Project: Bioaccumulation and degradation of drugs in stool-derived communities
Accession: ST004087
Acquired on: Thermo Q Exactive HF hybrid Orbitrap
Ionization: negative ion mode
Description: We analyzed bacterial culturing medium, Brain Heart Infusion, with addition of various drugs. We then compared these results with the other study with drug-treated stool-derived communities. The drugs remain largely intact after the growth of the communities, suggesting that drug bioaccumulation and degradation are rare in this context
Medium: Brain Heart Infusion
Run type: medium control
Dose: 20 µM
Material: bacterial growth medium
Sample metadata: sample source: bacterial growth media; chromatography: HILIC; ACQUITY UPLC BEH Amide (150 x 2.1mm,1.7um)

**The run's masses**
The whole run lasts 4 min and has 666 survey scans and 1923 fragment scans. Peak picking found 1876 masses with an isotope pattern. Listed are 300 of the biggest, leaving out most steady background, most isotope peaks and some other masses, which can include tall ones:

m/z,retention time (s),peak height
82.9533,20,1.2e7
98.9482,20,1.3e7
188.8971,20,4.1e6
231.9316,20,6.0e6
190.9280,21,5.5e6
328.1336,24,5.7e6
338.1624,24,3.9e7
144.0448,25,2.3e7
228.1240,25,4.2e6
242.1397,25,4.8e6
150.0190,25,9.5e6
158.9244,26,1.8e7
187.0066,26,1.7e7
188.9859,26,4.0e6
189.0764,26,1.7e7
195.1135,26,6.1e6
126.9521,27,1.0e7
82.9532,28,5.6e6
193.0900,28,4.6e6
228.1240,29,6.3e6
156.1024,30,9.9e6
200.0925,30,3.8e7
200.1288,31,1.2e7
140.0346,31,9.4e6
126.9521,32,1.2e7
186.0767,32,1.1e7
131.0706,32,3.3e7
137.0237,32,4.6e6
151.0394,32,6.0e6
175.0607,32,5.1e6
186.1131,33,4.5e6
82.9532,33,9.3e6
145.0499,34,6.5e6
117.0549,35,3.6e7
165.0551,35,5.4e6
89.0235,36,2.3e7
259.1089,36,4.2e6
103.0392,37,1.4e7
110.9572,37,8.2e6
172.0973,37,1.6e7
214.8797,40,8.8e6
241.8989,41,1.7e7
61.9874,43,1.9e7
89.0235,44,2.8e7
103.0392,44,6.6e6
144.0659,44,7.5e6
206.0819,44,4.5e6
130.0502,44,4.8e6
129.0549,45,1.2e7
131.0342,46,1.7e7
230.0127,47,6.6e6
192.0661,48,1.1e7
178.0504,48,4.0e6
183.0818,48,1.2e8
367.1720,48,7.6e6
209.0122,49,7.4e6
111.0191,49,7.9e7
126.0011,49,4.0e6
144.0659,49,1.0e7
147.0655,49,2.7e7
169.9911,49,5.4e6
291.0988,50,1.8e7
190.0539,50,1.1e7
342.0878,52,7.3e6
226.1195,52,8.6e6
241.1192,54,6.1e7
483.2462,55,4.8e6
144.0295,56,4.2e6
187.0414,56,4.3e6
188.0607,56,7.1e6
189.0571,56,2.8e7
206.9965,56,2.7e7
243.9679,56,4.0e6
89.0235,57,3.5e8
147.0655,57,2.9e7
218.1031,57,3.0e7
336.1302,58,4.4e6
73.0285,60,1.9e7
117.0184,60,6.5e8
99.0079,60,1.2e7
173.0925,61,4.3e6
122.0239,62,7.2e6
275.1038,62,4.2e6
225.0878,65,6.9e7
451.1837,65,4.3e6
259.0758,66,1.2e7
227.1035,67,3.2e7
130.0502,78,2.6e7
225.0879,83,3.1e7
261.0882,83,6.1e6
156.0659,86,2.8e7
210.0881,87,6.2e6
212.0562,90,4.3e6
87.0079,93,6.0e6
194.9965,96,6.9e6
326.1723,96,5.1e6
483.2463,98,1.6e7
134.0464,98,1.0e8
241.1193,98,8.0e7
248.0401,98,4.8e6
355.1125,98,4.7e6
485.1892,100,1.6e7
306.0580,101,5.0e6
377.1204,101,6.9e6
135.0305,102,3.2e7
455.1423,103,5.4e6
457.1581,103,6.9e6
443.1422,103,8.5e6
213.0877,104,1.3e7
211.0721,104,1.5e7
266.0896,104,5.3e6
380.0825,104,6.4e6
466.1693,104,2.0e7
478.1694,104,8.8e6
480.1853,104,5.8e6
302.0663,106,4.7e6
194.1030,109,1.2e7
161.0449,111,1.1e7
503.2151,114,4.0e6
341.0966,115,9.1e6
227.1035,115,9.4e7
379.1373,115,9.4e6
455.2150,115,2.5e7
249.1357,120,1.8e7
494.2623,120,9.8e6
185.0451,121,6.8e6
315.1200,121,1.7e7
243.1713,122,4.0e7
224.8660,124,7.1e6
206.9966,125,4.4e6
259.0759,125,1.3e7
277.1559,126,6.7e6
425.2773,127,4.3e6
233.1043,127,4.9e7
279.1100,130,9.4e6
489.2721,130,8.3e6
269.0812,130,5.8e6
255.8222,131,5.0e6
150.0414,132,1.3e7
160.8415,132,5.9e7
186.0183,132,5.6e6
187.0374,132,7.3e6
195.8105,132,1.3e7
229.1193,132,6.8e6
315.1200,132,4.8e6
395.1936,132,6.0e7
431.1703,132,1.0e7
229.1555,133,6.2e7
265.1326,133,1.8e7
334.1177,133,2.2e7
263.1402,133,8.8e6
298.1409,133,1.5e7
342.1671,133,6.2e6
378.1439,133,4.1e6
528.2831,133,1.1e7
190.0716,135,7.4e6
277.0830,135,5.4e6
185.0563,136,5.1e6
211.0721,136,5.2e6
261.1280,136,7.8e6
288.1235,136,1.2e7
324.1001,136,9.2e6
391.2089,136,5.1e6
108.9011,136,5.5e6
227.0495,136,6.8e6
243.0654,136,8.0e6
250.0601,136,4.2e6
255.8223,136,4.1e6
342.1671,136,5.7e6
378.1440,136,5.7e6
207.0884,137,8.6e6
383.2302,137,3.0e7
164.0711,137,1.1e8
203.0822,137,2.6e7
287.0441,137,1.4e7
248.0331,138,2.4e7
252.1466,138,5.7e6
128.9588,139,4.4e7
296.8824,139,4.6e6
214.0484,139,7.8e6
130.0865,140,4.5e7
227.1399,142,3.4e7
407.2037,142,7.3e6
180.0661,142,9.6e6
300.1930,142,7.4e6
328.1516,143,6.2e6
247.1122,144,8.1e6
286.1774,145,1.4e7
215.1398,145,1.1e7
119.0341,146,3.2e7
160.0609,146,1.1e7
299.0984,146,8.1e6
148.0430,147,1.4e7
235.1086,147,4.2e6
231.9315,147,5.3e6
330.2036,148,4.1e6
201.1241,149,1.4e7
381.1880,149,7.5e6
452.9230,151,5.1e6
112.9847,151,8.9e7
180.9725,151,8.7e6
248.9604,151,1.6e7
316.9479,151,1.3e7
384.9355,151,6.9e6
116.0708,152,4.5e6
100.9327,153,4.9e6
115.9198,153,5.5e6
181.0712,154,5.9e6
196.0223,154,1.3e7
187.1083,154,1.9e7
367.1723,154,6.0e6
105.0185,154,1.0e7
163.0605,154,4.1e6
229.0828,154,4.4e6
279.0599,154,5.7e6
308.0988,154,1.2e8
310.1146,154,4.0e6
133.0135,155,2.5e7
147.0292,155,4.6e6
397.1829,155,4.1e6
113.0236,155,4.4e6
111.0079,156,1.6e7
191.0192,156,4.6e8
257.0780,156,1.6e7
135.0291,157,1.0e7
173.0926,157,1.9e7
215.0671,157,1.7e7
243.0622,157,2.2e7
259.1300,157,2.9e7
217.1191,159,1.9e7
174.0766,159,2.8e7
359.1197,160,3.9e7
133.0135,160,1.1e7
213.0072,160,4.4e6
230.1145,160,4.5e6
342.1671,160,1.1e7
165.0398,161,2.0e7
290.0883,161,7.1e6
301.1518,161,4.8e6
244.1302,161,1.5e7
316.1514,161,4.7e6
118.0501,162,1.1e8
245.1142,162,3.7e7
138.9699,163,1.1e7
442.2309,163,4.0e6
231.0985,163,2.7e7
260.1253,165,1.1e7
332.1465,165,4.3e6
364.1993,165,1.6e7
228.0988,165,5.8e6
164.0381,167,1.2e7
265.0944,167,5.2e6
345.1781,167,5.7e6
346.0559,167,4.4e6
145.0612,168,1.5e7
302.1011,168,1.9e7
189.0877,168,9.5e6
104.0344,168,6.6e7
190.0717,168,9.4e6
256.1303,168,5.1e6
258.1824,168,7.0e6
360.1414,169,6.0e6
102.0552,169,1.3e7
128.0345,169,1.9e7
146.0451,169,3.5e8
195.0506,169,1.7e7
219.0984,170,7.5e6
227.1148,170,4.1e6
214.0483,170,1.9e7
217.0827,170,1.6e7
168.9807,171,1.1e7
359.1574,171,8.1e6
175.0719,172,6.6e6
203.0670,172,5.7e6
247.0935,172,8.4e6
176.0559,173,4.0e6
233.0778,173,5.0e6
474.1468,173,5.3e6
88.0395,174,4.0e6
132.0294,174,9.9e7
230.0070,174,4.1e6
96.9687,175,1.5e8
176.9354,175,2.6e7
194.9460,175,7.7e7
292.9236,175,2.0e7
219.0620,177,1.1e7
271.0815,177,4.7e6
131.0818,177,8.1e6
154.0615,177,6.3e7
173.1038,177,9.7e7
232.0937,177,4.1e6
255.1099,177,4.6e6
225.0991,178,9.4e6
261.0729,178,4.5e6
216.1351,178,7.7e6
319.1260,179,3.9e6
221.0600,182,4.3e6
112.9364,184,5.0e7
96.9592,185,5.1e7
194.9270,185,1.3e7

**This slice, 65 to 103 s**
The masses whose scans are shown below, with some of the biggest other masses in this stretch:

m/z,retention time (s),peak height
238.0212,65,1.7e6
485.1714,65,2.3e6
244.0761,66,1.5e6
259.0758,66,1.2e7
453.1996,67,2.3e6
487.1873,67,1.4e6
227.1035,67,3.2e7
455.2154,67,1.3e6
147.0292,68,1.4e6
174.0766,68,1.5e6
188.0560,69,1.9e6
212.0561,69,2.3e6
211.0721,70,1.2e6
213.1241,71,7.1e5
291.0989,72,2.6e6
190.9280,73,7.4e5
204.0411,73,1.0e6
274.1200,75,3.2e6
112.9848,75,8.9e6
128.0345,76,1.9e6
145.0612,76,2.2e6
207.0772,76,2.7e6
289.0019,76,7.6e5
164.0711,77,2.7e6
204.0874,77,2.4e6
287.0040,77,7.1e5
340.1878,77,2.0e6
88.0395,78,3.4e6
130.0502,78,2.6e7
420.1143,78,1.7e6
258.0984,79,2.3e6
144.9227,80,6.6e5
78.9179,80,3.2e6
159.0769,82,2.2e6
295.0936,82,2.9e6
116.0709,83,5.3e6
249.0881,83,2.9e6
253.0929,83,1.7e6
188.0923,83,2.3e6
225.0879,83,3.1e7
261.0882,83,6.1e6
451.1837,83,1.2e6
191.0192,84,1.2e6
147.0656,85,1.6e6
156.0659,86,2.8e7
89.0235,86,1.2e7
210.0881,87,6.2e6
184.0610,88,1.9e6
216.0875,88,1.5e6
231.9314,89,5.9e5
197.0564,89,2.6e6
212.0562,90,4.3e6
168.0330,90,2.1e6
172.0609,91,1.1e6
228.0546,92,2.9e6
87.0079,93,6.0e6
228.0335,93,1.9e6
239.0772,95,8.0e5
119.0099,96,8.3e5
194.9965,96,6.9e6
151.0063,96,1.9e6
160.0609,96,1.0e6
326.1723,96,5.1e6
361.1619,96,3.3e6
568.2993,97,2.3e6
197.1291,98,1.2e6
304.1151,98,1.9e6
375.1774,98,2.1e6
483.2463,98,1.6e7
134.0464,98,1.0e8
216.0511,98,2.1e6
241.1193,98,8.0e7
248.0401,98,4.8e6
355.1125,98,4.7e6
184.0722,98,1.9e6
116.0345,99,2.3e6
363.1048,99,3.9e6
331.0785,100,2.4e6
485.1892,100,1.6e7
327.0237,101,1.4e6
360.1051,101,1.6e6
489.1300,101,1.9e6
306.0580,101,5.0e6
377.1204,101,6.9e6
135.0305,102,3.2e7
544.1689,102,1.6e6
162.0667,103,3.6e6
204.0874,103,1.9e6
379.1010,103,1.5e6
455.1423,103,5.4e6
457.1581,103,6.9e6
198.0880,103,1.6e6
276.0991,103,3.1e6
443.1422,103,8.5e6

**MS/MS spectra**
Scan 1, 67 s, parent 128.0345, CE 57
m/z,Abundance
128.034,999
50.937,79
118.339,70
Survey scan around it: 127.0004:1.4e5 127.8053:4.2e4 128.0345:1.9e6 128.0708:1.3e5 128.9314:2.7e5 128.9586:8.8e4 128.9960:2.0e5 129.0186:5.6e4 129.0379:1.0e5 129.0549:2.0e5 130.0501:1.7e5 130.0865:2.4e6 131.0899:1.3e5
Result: Composition C5H6NO3-; not identified further. This scan alone may not settle the call.

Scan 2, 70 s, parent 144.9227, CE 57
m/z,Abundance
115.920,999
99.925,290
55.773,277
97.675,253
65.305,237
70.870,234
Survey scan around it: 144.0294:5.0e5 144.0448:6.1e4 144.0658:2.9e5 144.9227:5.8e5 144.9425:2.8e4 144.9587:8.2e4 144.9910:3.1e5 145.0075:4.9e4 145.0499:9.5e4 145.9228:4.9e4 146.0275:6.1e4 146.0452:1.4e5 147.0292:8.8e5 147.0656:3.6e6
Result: Reads as inorganic or metal-containing ion.

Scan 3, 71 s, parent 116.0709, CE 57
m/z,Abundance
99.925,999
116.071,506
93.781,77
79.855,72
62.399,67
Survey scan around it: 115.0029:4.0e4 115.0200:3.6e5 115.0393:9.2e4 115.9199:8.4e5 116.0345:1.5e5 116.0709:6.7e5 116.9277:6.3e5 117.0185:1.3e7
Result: Composition C5H10NO2-; not identified further. This scan alone may not settle the call. The spectrum may be mixed.

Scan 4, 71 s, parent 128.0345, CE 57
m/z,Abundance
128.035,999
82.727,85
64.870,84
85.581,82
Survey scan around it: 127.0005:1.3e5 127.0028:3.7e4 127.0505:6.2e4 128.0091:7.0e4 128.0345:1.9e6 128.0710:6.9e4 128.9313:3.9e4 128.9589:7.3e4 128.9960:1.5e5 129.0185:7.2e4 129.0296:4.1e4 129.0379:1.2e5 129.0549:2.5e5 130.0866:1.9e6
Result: Composition C5H6NO3-; not identified further. This scan alone may not settle the call.

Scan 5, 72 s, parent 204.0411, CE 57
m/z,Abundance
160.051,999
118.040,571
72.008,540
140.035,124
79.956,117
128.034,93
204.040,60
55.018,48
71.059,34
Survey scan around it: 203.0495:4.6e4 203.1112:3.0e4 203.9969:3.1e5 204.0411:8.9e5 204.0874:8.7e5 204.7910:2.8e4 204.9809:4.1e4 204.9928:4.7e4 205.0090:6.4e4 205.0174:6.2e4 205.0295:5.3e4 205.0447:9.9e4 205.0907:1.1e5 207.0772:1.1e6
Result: C9H6N3O3-; most likely C9H7N3O3 as [M-H]-. No structure assigned. The spectrum may be mixed.
Peak assignments: 55.018: C3H3O-; 72.008: C2H2NO2-; 118.040: C6H4N3- loss of C3H2O3; 160.051: C8H6N3O- loss of CO2; 204.040: C9H6N3O3- (precursor)

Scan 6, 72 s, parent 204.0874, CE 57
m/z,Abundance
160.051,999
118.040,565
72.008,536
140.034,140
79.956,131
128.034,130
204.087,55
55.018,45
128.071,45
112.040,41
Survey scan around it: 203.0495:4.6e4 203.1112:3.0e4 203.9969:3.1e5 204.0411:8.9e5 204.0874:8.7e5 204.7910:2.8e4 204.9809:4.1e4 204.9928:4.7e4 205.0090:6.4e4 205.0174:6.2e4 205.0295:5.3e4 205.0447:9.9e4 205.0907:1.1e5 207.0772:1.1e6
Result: Composition C8H14NO5-; not identified further. Much of the strong signal is not assigned to this ion. The spectrum may be mixed.

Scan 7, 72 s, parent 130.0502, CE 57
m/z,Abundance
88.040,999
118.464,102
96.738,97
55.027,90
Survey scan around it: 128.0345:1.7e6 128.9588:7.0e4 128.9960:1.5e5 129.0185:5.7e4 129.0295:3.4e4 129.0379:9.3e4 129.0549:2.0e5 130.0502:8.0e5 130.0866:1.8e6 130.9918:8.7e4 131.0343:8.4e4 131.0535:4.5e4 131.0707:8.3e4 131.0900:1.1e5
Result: Composition C5H8NO3-; not identified further. This scan alone may not settle the call. The spectrum may be mixed.
Ranked candidates for C5H9NO3 [M-H]-: 20% N-acetylalanine, CC(=O)NC(C)C(=O)O; 7% N-Acetyl-beta-alanine, CC(=O)NCCC(=O)O; 73% something else
Peak assignments: 88.040: C3H6NO2- loss of C2H2O

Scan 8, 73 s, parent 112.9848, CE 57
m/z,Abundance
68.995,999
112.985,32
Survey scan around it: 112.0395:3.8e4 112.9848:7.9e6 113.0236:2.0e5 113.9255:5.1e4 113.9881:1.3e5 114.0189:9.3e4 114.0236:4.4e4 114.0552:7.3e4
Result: [M-H]- of C2HF3O2, probably Trifluoroacetic acid, O=C(O)C(F)(F)F. Likely class: Carboxylic acids and derivatives. This scan alone may not settle the call.
Ranked candidates for C2HF3O2 [M-H]-: 78% Trifluoroacetic acid, O=C(O)C(F)(F)F; 22% something else
Peak assignments: 68.995: CF3- loss of CO2; 112.985: C2F3O2- (precursor)

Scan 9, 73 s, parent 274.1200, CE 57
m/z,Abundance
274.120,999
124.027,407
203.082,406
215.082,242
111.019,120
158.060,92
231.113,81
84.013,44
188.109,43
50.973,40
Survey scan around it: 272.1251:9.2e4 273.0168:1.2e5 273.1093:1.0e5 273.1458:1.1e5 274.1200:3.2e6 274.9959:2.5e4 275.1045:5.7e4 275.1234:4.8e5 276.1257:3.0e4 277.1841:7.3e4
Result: Likely Cyclo(S-Phe-S-Gln), NC(=O)CCC1NC(=O)C(Cc2ccccc2)NC1=O or a close isomer (C14H17N3O3, [M-H]-). Likely class: Carboxylic acids and derivatives.
Peak assignments: 111.019: C4H3N2O2-; 158.060: C10H8NO-; 203.082: C11H11N2O2- loss of C3H5NO; 215.082: C12H11N2O2- loss of C2H5NO; 231.113: C13H15N2O2- loss of HNCO; 274.120: C14H16N3O3- (precursor)

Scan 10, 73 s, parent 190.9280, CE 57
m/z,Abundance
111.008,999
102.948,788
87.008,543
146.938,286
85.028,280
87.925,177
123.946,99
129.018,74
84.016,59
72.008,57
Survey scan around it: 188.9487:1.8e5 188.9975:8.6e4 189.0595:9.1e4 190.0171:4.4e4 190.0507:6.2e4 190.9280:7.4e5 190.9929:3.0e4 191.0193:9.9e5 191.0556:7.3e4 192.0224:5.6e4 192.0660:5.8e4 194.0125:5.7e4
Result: Reads as inorganic or metal-containing ion. The spectrum may be mixed.

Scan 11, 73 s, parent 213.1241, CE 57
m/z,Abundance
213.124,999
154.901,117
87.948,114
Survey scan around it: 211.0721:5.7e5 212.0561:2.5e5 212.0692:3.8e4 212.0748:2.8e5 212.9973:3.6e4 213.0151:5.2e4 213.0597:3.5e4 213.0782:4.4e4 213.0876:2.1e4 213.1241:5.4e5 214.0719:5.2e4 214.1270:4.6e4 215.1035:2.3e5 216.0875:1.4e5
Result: Best ion formula, uncertain: C10H17N2O3-. This scan alone may not settle the call.

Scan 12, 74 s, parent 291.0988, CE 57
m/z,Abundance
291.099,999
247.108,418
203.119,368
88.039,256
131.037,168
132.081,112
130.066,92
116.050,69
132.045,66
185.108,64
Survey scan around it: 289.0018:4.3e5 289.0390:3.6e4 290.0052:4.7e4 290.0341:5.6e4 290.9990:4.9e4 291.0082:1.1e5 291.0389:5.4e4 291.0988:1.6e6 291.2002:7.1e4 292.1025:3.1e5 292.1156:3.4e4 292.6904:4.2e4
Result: Best ion formula, uncertain: C14H15N2O5-.
Peak assignments: 88.039: C3H6NO2-; 116.050: C8H6N-; 130.066: C9H8N-; 132.045: C8H6NO-; 132.081: C9H10N-; 185.108: C12H13N2-; 203.119: C12H15N2O- loss of C2O4; 247.108: C13H15N2O3- loss of CO2; 291.099: C14H15N2O5- (precursor)

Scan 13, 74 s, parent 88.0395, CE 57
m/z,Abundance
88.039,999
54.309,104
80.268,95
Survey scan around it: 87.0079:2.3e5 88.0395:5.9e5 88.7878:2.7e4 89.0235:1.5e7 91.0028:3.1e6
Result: Best ion formula, uncertain: C3H6NO2-. May be an in-source fragment.

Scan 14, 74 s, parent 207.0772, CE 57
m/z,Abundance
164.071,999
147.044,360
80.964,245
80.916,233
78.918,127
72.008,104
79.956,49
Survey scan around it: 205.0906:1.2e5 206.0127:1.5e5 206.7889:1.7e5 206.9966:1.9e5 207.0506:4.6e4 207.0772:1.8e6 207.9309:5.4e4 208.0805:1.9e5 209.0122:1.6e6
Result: [M-H]- of C10H12N2O3, probably N-carbamoylphenylalanine, NC(=O)NC(Cc1ccccc1)C(=O)O. Likely class: Carboxylic acids and derivatives.
Ranked candidates for C10H12N2O3 [M-H]-: 77% N-carbamoylphenylalanine, NC(=O)NC(Cc1ccccc1)C(=O)O; 23% something else
Peak assignments: 72.008: C2H2NO2-; 147.044: C9H7O2- from *C(Cc1ccccc1)C(=O)O; 164.071: C9H10NO2- loss of HNCO

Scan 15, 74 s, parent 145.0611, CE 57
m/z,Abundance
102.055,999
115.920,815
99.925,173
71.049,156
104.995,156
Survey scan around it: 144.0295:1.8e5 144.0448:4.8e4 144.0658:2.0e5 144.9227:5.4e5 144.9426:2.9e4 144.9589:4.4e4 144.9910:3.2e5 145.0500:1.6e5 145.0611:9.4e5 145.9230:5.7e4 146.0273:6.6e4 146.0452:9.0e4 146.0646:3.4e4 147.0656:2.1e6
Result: C5H9N2O3-; most likely C5H10N2O3 as [M-H]-. No structure assigned. Likely class: Carboxylic acids and derivatives.
Ranked candidates for C5H10N2O3 [M-H]-: 18% 4-Ureido-butyric acid, NC(=O)NCCCC(=O)O; 4% 2-(carbamoylamino)butanoic acid, CCC(NC(N)=O)C(=O)O; 78% something else
Peak assignments: 71.049: C4H7O- loss of CH2N2O2; 102.055: C4H8NO2- loss of HNCO

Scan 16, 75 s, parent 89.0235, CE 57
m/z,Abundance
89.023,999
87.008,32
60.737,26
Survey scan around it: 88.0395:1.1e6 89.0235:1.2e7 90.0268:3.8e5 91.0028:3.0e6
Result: Composition C3H5O3-; not identified further. This scan alone may not settle the call.

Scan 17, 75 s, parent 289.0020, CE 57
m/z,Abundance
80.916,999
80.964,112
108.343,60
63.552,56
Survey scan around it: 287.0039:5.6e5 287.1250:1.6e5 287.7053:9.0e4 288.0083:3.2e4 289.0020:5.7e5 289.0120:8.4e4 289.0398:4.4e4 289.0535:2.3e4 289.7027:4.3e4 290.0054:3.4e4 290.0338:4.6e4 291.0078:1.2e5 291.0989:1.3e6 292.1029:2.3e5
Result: Best ion formula, uncertain: C10H12BrN2O3-. What was isolated is the M+2 isotope of that ion.

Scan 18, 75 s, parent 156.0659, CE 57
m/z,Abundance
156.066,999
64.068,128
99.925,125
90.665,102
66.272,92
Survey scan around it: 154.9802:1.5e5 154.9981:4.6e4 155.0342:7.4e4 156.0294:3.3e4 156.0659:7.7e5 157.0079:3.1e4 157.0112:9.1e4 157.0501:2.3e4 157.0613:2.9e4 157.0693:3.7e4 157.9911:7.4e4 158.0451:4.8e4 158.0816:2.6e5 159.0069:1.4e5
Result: Best ion formula, uncertain: C7H10NO3-. This scan alone may not settle the call.

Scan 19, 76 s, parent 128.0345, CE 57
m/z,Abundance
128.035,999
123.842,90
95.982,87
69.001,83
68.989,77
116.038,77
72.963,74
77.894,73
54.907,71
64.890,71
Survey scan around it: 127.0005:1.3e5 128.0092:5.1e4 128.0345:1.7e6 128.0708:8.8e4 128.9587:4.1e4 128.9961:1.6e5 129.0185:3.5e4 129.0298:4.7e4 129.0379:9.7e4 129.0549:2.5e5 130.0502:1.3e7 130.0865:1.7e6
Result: Best ion formula, uncertain: C5H6NO3-. This scan alone may not settle the call.

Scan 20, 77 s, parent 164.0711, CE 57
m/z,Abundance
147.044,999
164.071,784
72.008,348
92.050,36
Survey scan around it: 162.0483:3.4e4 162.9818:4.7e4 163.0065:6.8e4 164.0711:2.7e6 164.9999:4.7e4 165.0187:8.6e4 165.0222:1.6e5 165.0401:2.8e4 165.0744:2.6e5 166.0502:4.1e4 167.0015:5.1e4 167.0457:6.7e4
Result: Phenylalanine, NC(Cc1ccccc1)C(=O)O; C9H11NO2, [M-H]-. No standard was run. Likely class: Carboxylic acids and derivatives.
Ranked candidates for C9H11NO2 [M-H]-: 93% Phenylalanine, NC(Cc1ccccc1)C(=O)O; 7% something else
Peak assignments: 72.008: C2H2NO2- loss of C7H8; 147.044: C9H7O2- loss of NH3; 164.071: C9H10NO2- (precursor)

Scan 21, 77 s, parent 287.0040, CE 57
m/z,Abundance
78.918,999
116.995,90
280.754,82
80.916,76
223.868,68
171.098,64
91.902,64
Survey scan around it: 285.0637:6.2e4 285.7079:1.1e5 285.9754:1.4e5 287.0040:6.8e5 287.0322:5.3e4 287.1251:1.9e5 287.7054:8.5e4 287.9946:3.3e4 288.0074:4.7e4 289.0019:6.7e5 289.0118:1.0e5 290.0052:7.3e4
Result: [M-H]- of C10H13BrN2O3; best candidate, uncertain: Propallylonal, C=C(Br)CC1(C(C)C)C(=O)NC(=O)NC1=O. This scan alone may not settle the call.
Ranked candidates for C10H13BrN2O3 [M-H]-: 61% Propallylonal, C=C(Br)CC1(C(C)C)C(=O)NC(=O)NC1=O; 39% something else
Peak assignments: 78.918: Br-

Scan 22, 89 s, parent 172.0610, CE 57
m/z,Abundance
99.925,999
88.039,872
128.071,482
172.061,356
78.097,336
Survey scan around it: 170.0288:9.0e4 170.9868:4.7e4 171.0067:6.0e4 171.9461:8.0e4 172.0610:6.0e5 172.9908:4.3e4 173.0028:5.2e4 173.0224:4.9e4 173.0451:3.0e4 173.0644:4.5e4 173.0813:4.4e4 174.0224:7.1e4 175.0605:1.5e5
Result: C7H10NO4-; most likely C7H11NO4 as [M-H]-. No structure assigned.
Ranked candidates for C7H11NO4 [M-H]-: 26% 2-(2-oxobutanoylamino)propanoic acid, CCC(=O)C(=O)NC(C)C(=O)O; 74% something else
Peak assignments: 88.039: C3H6NO2- loss of C4H4O2; 128.071: C6H10NO2- loss of CO2; 172.061: C7H10NO4- (precursor)

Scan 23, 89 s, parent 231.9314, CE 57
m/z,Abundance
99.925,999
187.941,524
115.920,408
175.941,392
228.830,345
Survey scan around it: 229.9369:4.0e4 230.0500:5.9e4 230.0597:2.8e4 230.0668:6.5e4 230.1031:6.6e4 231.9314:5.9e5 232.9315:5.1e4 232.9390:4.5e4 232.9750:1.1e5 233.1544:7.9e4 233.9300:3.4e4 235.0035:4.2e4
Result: Reads as inorganic or metal-containing ion.

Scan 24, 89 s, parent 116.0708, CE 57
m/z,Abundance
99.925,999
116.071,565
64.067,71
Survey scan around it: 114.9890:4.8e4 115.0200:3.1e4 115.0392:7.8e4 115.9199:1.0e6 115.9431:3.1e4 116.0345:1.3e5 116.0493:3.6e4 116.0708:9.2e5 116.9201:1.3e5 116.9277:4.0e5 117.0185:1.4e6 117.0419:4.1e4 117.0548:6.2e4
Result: Composition C5H10NO2-; not identified further. This scan alone may not settle the call. The spectrum may be mixed.

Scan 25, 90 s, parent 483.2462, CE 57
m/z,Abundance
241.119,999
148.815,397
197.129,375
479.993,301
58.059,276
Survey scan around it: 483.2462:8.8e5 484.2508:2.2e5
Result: Best ion formula, uncertain: C22H35N4O8-. Another ion of the same compound would help confirm this.
Peak assignments: 197.129: C10H17N2O2-; 241.119: C11H17N2O4-

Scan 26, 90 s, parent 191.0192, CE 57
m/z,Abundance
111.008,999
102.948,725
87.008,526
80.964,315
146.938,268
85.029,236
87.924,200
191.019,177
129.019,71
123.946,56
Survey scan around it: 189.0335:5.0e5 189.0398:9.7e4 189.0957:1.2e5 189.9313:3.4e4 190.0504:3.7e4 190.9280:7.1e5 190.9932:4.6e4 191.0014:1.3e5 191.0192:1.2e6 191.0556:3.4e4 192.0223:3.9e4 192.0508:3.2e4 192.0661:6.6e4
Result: [M-H]- of C6H8O7, probably Citric acid, O=C(O)CC(O)(CC(=O)O)C(=O)O. Likely class: Carboxylic acids and derivatives.
Ranked candidates for C6H8O7 [M-H]-: 86% Citric acid, O=C(O)CC(O)(CC(=O)O)C(=O)O; 14% something else
Peak assignments: 85.029: C4H5O2-; 87.008: C3H3O3-; 111.008: C5H3O3- loss of CH4O4; 129.019: C5H5O4- loss of CH2O3; 191.019: C6H7O7- (precursor)

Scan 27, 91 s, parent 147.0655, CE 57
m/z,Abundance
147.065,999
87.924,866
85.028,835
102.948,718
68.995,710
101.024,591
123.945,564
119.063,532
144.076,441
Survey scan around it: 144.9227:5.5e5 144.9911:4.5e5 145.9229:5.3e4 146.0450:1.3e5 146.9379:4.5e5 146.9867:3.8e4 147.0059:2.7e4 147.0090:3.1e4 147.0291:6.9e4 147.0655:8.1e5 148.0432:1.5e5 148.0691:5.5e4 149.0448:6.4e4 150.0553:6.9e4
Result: Composition C6H11O4-; not identified further. This scan alone may not settle the call. Much of the strong signal is not assigned to this ion.

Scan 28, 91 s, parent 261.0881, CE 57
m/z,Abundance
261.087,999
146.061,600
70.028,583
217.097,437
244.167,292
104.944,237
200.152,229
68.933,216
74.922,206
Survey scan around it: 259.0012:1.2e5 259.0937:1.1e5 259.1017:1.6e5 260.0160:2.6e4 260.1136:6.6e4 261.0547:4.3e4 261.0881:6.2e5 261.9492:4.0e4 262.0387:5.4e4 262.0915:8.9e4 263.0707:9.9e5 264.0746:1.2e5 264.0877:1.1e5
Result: C13H13N2O4-; most likely C13H14N2O4 as [M-H]-. No structure assigned. This scan alone may not settle the call.
Ranked candidates for C13H14N2O4 [M-H]-: 35% O=C(O)CC1NC(=O)C(Cc2ccccc2)NC1=O; 65% something else
Peak assignments: 70.028: C3H4NO-; 146.061: C9H8NO-; 217.097: C12H13N2O2- loss of CO2; 261.087: C13H13N2O4- (precursor)

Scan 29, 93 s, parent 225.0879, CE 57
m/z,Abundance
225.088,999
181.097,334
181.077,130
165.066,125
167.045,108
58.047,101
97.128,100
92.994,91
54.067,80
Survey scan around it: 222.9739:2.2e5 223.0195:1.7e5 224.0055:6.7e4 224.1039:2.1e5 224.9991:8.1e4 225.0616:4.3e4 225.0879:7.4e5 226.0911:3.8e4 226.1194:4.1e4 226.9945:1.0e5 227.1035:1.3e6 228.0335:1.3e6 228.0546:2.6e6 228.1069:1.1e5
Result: Composition C10H13N2O4-; not identified further. This scan alone may not settle the call.
Peak assignments: 165.066: C8H9N2O2- loss of C2H4O2; 167.045: C7H7N2O3- loss of C3H6O; 181.097: C9H13N2O2- loss of CO2; 225.088: C10H13N2O4- (precursor)

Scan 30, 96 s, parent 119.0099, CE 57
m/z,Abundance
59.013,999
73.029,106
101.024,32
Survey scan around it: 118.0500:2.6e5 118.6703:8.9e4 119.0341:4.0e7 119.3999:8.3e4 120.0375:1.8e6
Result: Best ion formula, uncertain: C2H3N2O4-. This scan alone may not settle the call. The spectrum may be mixed.

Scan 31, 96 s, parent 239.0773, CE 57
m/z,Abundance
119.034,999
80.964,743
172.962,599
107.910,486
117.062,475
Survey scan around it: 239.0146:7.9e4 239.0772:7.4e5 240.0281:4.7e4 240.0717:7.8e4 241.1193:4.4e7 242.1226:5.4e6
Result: Best ion formula, uncertain: C8H15O8-. This scan alone may not settle the call. Much of the strong signal is not assigned to this ion.

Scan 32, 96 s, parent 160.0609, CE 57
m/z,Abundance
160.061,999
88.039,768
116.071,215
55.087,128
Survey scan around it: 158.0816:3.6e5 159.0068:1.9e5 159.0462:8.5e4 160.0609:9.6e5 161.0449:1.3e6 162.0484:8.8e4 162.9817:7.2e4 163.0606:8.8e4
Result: Composition C6H10NO4-; not identified further. Likely class: Carboxylic acids and derivatives.
Peak assignments: 88.039: C3H6NO2- loss of C3H4O2; 116.071: C5H10NO2- loss of CO2; 160.061: C6H10NO4- (precursor)

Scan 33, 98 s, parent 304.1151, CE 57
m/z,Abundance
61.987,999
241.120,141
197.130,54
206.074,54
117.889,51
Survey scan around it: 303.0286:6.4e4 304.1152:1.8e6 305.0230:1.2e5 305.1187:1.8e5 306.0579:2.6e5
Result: Best ion formula, uncertain: C11H18N3O7-. Likely class: Carboxylic acids and derivatives.
Peak assignments: 197.130: C10H17N2O2-

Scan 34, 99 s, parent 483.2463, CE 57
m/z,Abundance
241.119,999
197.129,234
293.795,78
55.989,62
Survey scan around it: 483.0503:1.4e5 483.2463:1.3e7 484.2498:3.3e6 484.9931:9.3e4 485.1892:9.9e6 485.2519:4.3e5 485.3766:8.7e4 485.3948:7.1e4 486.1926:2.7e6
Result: Best ion formula, uncertain: C22H35N4O8-. Another ion of the same compound would help confirm this.
Peak assignments: 197.129: C10H17N2O2-

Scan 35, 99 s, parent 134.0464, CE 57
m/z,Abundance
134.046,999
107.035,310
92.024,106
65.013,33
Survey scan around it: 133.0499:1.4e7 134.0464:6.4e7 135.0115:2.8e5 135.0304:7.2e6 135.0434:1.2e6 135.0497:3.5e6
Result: [M-H]- of C5H5N5; best candidate, uncertain: Adenine, Nc1nc[nH]c2ncnc1-2. This scan alone may not settle the call.
Ranked candidates for C5H5N5 [M-H]-: 61% Adenine, Nc1nc[nH]c2ncnc1-2; 39% something else
Peak assignments: 65.013: C3HN2- loss of C2H3N3; 92.024: C4H2N3- loss of CH2N2; 107.035: C4H3N4- loss of HCN; 134.046: C5H4N5- (precursor)

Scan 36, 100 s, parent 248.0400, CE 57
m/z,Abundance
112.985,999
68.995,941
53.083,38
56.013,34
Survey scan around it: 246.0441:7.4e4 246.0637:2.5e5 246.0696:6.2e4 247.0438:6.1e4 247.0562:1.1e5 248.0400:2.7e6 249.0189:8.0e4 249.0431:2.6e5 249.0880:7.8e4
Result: Appears at about the same time as scan 35, and together they fit one molecule, C5H5N5, as [M-H]- there and [M+CF3COO]- here. [M+CF3COO]- of C5H5N5, probably Adenine, Nc1nc[nH]c2ncnc1-2. Another ion of the same compound would help confirm this.
Peak assignments: 68.995: CF3-; 112.985: C2F3O2-

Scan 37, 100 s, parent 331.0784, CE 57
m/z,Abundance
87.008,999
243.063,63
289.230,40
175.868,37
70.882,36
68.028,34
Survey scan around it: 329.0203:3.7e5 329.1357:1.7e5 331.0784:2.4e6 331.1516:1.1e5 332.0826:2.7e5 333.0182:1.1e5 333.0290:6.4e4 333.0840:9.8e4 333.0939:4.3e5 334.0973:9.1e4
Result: Formula candidates: C10H20O10P- 0.43; C12H15N2O9- 0.27.

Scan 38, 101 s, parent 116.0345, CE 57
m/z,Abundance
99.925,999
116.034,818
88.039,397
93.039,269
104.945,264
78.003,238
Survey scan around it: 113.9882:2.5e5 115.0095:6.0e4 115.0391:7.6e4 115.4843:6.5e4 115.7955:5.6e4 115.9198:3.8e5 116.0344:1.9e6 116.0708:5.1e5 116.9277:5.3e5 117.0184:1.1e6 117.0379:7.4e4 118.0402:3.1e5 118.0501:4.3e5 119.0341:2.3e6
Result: Composition C4H6NO3-; not identified further. This scan alone may not settle the call.

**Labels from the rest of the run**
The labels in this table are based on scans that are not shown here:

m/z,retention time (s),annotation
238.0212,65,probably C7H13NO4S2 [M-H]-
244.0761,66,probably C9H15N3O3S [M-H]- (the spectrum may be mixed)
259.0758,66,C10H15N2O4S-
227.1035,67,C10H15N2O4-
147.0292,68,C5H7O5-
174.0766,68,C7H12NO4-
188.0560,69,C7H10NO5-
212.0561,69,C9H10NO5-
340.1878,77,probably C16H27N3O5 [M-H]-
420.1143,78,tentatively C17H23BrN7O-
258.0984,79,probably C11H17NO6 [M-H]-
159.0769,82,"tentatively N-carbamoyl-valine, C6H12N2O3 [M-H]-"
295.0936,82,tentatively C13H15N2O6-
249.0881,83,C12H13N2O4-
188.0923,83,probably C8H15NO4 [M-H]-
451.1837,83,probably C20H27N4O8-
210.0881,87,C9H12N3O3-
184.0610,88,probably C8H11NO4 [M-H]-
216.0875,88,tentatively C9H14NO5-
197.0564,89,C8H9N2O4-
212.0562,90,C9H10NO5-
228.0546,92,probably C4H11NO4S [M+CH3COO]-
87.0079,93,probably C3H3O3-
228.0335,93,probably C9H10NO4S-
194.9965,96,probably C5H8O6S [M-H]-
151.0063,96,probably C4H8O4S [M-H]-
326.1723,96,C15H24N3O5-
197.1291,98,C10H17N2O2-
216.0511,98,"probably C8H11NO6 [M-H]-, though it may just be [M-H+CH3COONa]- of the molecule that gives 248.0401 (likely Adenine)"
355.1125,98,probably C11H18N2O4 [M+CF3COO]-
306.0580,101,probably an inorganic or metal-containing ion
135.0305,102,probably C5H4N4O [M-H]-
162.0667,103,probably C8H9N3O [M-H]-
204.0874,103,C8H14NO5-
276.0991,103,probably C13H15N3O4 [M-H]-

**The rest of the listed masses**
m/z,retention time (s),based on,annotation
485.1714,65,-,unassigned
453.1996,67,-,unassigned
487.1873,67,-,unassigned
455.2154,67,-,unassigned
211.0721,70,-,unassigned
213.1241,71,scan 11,tentatively C10H17N2O3-
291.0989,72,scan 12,tentatively C14H15N2O5-
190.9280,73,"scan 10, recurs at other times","probably an inorganic or metal-containing ion (perhaps background, or a peak's tail)"
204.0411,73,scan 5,probably C9H7N3O3 [M-H]- (the spectrum may be mixed)
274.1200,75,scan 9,"likely Cyclo(S-Phe-S-Gln) or an isomer, C14H17N3O3 [M-H]-"
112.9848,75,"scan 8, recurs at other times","likely Trifluoroacetic acid, C2HF3O2 [M-H]-, usually a lab contaminant (perhaps background, or a peak's tail)"
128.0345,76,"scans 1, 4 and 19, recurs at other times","probably C5H6NO3- (perhaps background, or a peak's tail)"
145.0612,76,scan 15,probably C5H10N2O3 [M-H]-
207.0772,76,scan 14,"likely N-carbamoylphenylalanine, C10H12N2O3 [M-H]-"
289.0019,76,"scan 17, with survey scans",probably an isotope peak of 287.0040
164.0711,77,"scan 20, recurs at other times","Phenylalanine, C9H11NO2 [M-H]- (perhaps background, or a peak's tail)"
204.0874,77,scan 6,probably C8H14NO5- (the spectrum may be mixed)
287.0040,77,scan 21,"tentatively Propallylonal, C10H13BrN2O3 [M-H]-"
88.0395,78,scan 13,tentatively C3H6NO2-
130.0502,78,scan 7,probably C5H8NO3- (the spectrum may be mixed)
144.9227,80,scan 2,probably an inorganic or metal-containing ion
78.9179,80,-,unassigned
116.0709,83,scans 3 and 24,probably C5H10NO2- (the spectrum may be mixed)
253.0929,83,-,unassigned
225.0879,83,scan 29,probably C10H13N2O4-
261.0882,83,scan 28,probably C13H14N2O4 [M-H]-
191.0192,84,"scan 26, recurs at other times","likely Citric acid, C6H8O7 [M-H]- (perhaps background, or a peak's tail)"
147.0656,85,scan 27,probably C6H11O4- (the spectrum may be mixed)
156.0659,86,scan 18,tentatively C7H10NO3-
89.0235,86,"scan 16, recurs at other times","probably C3H5O3- (perhaps background, or a peak's tail)"
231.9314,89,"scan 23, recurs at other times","probably an inorganic or metal-containing ion (perhaps background, or a peak's tail)"
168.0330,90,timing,probably [M-H]- of the molecule that gives 228.0546 (C4H11NO4S)
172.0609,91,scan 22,probably C7H11NO4 [M-H]-
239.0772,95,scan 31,tentatively C8H15O8- (the spectrum may be mixed)
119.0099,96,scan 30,tentatively C2H3N2O4- (the spectrum may be mixed)
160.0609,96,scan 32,C6H10NO4-
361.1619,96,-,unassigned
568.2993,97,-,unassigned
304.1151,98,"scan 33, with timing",probably [M+NO3]- of the molecule that gives 355.1125 (C11H18N2O4)
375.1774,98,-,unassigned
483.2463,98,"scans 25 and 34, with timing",probably [2M-H]- of the molecule that gives 355.1125 (C11H18N2O4)
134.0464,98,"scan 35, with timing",probably [M-H]- of the molecule that gives 248.0401 (likely Adenine)
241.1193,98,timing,probably [M-H]- of the molecule that gives 355.1125 (C11H18N2O4)
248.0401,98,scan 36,"likely Adenine, C5H5N5 [M+CF3COO]-"
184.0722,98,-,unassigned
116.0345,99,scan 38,probably C4H6NO3-
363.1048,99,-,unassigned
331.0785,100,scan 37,unassigned
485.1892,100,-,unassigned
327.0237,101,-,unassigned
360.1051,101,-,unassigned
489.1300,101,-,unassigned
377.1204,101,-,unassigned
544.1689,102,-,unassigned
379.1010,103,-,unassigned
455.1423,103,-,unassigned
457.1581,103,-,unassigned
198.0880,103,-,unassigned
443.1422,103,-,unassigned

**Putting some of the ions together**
- At 92 s, 2 masses probably come from one molecule, C4H11NO4S: 228.0546 [M+CH3COO]- and 168.0330 [M-H]-.
- At 98 s, 2 masses probably come from one molecule, likely Adenine (C5H5N5): 248.0401 [M+CF3COO]- and 134.0464 [M-H]-.
- At 98 s, 4 masses probably come from one molecule, C11H18N2O4: 355.1125 [M+CF3COO]-, 241.1193 [M-H]-, 304.1151 [M+NO3]- and 483.2463 [2M-H]-.